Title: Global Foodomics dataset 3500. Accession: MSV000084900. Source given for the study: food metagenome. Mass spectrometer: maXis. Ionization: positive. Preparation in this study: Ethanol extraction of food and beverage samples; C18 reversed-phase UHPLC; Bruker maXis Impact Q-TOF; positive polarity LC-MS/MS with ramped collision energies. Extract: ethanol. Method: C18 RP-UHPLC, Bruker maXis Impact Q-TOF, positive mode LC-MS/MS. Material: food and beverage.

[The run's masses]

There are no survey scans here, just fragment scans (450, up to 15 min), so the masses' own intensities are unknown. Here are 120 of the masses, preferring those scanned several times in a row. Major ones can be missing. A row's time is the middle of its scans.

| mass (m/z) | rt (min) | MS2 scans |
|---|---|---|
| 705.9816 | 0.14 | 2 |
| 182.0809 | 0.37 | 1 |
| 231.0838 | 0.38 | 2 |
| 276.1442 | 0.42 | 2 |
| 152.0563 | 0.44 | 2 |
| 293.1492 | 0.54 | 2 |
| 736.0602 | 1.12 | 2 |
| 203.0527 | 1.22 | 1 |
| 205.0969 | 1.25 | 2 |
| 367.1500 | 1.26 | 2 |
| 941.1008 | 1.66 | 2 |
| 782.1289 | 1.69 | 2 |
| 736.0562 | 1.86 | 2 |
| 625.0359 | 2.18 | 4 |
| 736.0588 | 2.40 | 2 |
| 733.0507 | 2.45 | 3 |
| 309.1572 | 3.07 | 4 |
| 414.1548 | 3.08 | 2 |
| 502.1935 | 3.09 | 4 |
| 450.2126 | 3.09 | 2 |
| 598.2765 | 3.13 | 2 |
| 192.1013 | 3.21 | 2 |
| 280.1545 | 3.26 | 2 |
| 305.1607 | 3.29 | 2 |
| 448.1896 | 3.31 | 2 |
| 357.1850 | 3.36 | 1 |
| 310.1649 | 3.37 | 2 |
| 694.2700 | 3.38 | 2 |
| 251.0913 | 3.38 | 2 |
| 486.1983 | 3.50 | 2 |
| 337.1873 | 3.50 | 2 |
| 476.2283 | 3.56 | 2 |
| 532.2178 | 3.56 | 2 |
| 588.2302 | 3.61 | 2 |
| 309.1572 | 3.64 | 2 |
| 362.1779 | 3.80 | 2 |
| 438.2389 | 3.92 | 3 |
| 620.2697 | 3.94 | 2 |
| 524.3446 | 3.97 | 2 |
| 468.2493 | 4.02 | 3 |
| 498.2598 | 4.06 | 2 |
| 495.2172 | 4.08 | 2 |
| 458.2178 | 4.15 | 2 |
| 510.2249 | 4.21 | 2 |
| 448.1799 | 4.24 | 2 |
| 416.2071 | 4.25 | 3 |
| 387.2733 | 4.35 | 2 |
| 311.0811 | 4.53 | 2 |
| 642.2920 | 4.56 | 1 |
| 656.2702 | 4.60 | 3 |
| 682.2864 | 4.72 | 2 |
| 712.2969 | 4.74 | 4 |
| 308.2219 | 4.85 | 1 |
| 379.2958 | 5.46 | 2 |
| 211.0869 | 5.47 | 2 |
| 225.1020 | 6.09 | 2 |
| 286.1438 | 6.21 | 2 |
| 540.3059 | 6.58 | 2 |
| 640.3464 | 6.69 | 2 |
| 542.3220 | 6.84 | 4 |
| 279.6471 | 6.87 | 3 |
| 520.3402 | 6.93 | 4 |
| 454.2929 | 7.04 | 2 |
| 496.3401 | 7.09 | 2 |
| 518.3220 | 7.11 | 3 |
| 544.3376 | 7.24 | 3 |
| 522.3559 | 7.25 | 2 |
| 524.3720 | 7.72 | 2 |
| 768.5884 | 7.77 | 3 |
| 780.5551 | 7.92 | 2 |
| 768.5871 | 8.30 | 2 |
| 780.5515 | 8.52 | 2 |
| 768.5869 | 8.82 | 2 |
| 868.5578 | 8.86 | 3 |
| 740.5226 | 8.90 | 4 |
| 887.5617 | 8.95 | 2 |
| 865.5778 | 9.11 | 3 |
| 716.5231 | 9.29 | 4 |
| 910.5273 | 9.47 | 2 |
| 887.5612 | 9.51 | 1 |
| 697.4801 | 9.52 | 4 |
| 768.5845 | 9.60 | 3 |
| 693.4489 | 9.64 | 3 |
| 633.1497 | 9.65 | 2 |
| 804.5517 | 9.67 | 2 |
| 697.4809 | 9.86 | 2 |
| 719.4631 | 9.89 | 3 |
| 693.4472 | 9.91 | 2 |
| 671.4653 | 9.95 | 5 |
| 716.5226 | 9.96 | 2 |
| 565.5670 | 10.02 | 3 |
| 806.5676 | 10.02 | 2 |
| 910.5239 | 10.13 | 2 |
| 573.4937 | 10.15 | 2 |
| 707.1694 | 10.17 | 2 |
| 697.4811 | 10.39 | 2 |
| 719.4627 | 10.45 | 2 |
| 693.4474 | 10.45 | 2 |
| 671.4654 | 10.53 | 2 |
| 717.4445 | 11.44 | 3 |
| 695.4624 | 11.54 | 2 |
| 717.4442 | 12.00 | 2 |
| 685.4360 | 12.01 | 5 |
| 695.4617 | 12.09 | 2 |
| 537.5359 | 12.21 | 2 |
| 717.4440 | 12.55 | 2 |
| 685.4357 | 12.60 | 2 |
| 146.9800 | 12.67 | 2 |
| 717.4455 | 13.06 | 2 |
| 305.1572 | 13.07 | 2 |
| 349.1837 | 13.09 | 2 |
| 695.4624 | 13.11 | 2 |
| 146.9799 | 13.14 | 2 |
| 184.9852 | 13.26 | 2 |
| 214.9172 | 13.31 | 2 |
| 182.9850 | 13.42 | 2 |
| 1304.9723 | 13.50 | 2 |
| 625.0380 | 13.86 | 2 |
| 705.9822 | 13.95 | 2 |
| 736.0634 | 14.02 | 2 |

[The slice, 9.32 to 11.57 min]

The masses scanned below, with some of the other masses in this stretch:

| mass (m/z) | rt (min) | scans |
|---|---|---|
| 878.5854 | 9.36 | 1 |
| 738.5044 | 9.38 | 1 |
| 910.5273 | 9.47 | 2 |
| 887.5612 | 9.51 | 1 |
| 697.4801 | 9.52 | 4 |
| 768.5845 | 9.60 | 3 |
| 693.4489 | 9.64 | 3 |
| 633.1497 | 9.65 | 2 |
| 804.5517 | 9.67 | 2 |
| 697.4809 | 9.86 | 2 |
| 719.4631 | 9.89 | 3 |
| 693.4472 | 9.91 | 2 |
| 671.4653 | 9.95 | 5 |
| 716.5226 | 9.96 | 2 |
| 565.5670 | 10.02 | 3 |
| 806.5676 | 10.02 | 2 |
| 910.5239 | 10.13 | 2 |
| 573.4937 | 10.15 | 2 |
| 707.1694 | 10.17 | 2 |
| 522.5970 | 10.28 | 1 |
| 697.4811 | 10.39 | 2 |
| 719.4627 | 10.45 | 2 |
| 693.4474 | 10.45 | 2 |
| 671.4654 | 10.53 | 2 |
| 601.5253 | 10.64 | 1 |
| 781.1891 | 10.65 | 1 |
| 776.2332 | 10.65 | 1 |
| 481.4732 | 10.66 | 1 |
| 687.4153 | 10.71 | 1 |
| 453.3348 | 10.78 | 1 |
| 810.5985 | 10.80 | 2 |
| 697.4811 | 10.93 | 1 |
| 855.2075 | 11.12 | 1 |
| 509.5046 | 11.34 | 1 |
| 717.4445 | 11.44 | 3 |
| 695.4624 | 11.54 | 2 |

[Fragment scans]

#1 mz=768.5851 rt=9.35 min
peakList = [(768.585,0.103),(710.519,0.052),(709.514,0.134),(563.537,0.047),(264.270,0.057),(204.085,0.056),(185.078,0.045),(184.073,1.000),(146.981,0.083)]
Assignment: No formula scored well. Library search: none. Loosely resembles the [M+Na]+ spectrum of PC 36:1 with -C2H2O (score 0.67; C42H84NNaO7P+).

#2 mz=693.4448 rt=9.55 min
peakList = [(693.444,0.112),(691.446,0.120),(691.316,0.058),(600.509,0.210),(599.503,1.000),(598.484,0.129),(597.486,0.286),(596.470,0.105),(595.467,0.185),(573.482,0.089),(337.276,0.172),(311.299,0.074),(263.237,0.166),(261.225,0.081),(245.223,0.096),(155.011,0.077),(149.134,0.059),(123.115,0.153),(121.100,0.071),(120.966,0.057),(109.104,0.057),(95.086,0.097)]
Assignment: Precursor loses H3PO4 to 595.467. Fragments with one fitting formula: 95.086 C7H11+. No formula scored well. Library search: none.

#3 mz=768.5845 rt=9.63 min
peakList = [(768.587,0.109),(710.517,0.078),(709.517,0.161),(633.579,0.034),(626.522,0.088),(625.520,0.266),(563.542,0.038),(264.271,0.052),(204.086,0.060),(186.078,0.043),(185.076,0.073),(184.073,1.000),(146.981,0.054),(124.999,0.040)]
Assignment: No formula scored well. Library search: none. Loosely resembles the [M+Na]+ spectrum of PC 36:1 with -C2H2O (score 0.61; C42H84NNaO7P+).

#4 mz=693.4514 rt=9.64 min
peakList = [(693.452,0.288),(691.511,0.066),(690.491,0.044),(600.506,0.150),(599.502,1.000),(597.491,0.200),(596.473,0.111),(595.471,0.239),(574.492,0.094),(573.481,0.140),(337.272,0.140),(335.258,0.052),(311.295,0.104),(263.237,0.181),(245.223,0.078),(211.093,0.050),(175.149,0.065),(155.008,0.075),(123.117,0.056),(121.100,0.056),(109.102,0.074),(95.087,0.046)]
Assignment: Ion formula probably C37H67NaO8P+.

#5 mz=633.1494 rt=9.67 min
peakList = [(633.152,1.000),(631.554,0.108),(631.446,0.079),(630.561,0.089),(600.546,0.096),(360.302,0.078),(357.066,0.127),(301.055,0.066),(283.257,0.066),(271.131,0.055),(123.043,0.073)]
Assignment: Reads as siloxane background ion. A better scan would help confirm this. (p = 0.93)

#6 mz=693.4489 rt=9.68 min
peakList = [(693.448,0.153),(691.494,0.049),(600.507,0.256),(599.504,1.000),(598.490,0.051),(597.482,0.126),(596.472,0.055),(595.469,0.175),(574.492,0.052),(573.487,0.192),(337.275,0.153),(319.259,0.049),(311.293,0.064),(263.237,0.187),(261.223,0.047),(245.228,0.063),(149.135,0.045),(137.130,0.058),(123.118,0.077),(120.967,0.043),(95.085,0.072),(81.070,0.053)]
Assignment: Ion formula probably C37H67NaO8P+. Some main peaks are unassigned, so the spectrum may be mixed.

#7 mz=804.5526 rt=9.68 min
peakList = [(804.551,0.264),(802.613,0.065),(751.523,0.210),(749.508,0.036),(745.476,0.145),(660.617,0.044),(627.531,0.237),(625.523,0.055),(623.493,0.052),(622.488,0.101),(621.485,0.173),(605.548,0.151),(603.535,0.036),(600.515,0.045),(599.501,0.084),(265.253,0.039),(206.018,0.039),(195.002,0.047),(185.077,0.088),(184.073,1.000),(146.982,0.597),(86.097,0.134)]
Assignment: Likely the lipid PC 38:7 (C46H78NO8P, [M+H]+). (p = 0.88).
Peaks: 86.097 C5H12N+; 184.073 C5H15NO4P+; 599.501 C39H67O4+; 600.515 C42H66NO+; 605.548 C39H73O4+; 627.531 C41H71O4+; 745.476 C43H70O8P+ (C3H9N lost); 751.523 C43H76O8P+ (C3H3N lost); 804.551 C46H79NO8P+ precursor

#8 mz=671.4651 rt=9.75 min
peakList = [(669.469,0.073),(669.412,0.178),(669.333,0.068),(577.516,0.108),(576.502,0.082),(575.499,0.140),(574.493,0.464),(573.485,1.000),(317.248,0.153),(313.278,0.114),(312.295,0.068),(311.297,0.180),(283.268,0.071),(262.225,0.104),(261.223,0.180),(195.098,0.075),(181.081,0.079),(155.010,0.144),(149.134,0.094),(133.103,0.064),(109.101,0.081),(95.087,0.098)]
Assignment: Likely the lipid PA 34:3 (C37H67O8P, [M+H]+). Another ion of the same compound would help confirm this. (p = 0.76).
Peaks: 109.101 C8H13+; 155.010 C3H8O5P+; 317.248 C21H33O2+; 573.485 C37H65O4+ (H3PO4 lost); 574.493 C37H66O4+•

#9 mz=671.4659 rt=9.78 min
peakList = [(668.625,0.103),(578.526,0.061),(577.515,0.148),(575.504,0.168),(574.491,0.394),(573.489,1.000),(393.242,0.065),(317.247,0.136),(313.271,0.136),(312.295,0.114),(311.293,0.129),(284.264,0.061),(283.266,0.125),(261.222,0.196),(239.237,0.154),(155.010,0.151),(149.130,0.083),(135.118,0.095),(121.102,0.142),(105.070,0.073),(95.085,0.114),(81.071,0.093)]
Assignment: Ion formula probably C37H68O8P+. This spectrum alone may not be enough to confirm it. (p = 0.61).
Peaks: 81.071 C6H9+; 95.085 C7H11+; 105.070 C8H9+; 155.010 C3H8O5P+; 239.237 C16H31O+; 317.247 C21H33O2+; 573.489 C37H65O4+ (H3PO4 lost); 575.504 C37H67O4+ (HO4P lost)

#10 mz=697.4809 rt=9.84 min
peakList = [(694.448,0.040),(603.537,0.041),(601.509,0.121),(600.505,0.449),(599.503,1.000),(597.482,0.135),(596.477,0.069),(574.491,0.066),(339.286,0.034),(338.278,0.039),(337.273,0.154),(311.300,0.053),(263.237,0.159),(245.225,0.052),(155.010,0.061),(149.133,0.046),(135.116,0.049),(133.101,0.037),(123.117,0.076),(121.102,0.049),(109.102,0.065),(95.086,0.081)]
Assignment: Tentatively the lipid PA 36:4 (C39H69O8P, [M+H]+). (p = 0.52).
Peaks: 95.086 C7H11+; 123.117 C9H15+; 135.116 C10H15+; 149.133 C11H17+; 155.010 C3H8O5P+; 263.237 C18H31O+; 337.273 C21H37O3+; 599.503 C39H67O4+ (H3PO4 lost)

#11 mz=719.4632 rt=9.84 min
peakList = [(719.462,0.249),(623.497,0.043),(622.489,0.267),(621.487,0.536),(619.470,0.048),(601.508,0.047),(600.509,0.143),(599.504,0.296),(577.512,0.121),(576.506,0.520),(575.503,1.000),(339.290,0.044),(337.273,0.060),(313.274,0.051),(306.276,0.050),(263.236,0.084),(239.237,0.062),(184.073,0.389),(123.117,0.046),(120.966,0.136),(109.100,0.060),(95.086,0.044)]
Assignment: Appears at about the same time as scan 10, and together they fit one molecule, C39H69O8P, as [M+H]+ there and [M+Na]+ here. Going by this scan only: Precursor loses H3PO4 to 621.487. Fragments with one fitting formula: 109.100 C8H13+. No formula scored well. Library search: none.

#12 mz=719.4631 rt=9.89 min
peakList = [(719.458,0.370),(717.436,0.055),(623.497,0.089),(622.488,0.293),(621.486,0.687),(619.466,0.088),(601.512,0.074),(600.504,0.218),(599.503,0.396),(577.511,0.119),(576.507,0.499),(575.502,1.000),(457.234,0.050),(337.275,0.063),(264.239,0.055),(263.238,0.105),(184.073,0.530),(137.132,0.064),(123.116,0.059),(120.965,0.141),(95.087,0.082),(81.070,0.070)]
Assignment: Appears at about the same time as scan 10, and the two masses fit one molecule, C39H69O8P, as [M+H]+ there and [M+Na]+ here. From this scan alone: Precursor loses H3PO4 to 621.486. Fragments with one fitting formula: 137.132 C10H17+, 123.116 C9H15+, 81.070 C6H9+. No formula scored well. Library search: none.

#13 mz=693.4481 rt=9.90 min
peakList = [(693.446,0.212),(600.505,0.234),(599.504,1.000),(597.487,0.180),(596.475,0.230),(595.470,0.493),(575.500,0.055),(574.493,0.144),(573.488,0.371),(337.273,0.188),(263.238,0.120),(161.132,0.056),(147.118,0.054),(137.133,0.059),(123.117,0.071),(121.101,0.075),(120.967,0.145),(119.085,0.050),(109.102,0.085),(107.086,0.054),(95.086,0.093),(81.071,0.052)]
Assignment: Comes out with scan 8, and the two masses fit one molecule, C37H67O8P, as [M+H]+ there and [M+Na]+ here. That would make the ion C37H67NaO8P+.

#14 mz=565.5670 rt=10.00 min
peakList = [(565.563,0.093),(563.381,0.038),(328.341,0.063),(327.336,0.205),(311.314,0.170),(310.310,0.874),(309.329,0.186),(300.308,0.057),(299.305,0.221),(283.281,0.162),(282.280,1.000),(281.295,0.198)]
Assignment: Tentatively N-[2-(hexadecanoylamino)ethyl]octadecanamide, CCCCCCCCCCCCCCCCCC(=O)NCCNC(=O)CCCCCCCCCCCCCCC or a related isomer (C36H72N2O2, [M+H]+). (p = 0.52).
Ranked candidates for C36H72N2O2 [M+H]+: 43% N-[2-(hexadecanoylamino)ethyl]octadecanamide, CCCCCCCCCCCCCCCCCC(=O)NCCNC(=O)CCCCCCCCCCCCCCC; 57% none of these
Peaks: 281.295 C18H37N2+; 282.280 C18H36NO+; 299.305 C18H39N2O+; 310.310 C20H40NO+; 327.336 C20H43N2O+; 565.563 C36H73N2O2+ precursor

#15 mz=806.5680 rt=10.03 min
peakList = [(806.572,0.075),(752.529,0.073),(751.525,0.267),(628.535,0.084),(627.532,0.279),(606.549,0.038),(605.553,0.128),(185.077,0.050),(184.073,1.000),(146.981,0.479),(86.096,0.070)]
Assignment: Likely the lipid PC 38:6 (C46H80NO8P, [M+H]+). (p = 0.76).
Peaks: 86.096 C5H12N+; 184.073 C5H15NO4P+; 627.532 C41H71O4+; 751.525 C43H76O8P+ (C3H5N lost); 806.572 C46H81NO8P+ precursor

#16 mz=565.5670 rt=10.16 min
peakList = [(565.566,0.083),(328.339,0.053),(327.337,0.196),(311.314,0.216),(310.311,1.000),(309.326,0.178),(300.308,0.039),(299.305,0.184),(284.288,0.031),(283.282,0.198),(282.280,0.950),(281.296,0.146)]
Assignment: Tentatively N-[2-(hexadecanoylamino)ethyl]octadecanamide, CCCCCCCCCCCCCCCCCC(=O)NCCNC(=O)CCCCCCCCCCCCCCC or a related isomer (C36H72N2O2, [M+H]+). (p = 0.52).
Ranked candidates for C36H72N2O2 [M+H]+: 43% N-[2-(hexadecanoylamino)ethyl]octadecanamide, CCCCCCCCCCCCCCCCCC(=O)NCCNC(=O)CCCCCCCCCCCCCCC; 57% none of these
Peaks: 281.296 C18H37N2+; 282.280 C18H36NO+; 299.305 C18H39N2O+; 309.326 C20H41N2+; 310.311 C20H40NO+; 327.337 C20H43N2O+; 565.566 C36H73N2O2+ precursor

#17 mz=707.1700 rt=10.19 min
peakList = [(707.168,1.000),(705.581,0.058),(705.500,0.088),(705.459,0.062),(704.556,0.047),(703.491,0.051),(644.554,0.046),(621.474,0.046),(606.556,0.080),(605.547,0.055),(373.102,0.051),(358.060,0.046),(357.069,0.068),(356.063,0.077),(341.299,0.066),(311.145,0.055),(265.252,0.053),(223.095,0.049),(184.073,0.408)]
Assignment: Reads as siloxane background ion. A better scan would help confirm this. (p = 0.93)

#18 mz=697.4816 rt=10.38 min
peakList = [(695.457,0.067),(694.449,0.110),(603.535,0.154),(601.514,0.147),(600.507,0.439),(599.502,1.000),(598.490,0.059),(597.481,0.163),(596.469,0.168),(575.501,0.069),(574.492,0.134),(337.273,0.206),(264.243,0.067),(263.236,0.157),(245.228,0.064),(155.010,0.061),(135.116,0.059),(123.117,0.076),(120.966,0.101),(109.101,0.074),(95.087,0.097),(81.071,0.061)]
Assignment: Composition C39H70O8P+; not identified further. A better scan would help confirm this.

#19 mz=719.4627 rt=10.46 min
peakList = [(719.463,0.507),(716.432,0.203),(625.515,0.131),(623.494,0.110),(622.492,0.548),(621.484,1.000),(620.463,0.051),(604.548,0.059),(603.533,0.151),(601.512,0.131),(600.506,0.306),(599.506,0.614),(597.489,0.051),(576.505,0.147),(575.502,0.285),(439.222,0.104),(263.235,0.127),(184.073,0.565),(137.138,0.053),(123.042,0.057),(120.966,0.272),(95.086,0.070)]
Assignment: Precursor loses H3PO4 to 621.484. Fragments with one fitting formula: 95.086 C7H11+. No formula scored well. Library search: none.

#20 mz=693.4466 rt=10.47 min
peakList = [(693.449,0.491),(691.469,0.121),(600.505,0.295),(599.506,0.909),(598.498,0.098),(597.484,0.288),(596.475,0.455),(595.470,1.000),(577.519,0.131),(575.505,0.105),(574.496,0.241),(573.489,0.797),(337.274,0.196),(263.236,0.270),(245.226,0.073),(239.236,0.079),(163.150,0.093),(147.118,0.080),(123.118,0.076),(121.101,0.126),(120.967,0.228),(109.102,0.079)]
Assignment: Likely formula C37H67O8P ([M+Na]+, ion C37H67NaO8P+).

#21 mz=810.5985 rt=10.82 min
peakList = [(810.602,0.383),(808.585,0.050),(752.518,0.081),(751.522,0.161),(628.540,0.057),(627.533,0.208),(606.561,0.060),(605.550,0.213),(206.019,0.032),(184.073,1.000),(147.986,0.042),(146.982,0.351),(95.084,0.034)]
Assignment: Composition C44H86NNaO8P+; not identified further. A better scan would help confirm this. (p = 0.93).
Peaks: 146.982 C2H5NaO4P+; 606.561 C42H72NO+; 751.522 C41H77NaO8P+ (C3H9N lost); 752.518 C40H76NNaO8P+ (C4H10 lost); 810.602 C44H86NNaO8P+ precursor

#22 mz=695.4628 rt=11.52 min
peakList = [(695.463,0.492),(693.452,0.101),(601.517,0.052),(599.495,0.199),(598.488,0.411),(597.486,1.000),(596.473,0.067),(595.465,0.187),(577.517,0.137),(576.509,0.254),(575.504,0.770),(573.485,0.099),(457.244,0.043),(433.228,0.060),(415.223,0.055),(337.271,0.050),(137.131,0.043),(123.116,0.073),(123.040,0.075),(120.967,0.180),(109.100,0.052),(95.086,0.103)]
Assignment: Composition C37H69NaO8P+; not identified further. A better scan would help confirm this.

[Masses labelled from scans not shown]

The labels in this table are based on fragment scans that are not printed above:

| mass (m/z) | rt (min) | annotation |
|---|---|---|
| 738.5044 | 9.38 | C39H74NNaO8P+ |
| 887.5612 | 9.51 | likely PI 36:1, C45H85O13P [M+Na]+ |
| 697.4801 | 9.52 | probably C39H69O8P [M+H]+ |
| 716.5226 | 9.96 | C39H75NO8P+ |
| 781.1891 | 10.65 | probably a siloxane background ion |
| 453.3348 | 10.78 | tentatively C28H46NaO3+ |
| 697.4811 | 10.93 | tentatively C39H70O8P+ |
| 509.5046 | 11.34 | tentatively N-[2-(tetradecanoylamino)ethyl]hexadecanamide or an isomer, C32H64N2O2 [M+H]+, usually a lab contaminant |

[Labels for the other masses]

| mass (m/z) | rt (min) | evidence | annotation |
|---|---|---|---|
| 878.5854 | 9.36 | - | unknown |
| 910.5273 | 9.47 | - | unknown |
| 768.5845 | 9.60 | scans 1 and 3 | unknown |
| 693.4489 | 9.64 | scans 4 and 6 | tentatively C37H67NaO8P+ |
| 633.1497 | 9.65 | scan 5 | probably a siloxane background ion |
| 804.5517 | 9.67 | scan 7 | likely PC 38:7, C46H78NO8P [M+H]+ |
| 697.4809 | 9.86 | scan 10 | tentatively PA 36:4, C39H69O8P [M+H]+ |
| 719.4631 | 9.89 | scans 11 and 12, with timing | probably [M+Na]+ of the molecule that gives 697.4809 (tentatively PA 36:4) |
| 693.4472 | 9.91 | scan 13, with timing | probably [M+Na]+ of the molecule that gives 671.4653 (likely PA 34:3) |
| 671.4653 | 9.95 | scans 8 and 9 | likely PA 34:3, C37H67O8P [M+H]+ |
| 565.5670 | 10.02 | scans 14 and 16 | tentatively N-[2-(hexadecanoylamino)ethyl]octadecanamide or an isomer, C36H72N2O2 [M+H]+, usually a lab contaminant |
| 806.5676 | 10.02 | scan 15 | likely PC 38:6, C46H80NO8P [M+H]+ |
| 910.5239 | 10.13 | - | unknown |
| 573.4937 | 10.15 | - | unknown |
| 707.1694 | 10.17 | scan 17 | probably a siloxane background ion |
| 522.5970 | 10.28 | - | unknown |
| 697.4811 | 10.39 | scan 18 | probably C39H70O8P+ |
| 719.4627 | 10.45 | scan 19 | unknown |
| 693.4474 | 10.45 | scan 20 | probably C37H67O8P [M+Na]+ |
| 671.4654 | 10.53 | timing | probably [M+H]+ of the molecule that gives 693.4474 (C37H67O8P) |
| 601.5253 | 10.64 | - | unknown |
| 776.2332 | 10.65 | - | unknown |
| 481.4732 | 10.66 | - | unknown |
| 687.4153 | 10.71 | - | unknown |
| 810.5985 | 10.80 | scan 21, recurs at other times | probably C44H86NNaO8P+ (perhaps background, or a peak's tail) |
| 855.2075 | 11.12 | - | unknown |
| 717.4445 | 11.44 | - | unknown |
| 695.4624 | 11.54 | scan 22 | probably C37H69NaO8P+ |

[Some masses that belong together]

- At 9.86 min, 2 masses probably come from one molecule, tentatively PA 36:4 (C39H69O8P): 697.4809 [M+H]+ and 719.4631 [M+Na]+.
- At 9.95 min, 2 masses probably come from one molecule, likely PA 34:3 (C37H67O8P): 671.4653 [M+H]+ and 693.4472 [M+Na]+.
- At 10.45 min, 2 masses probably come from one molecule, C37H67O8P: 693.4474 [M+Na]+ and 671.4654 [M+H]+.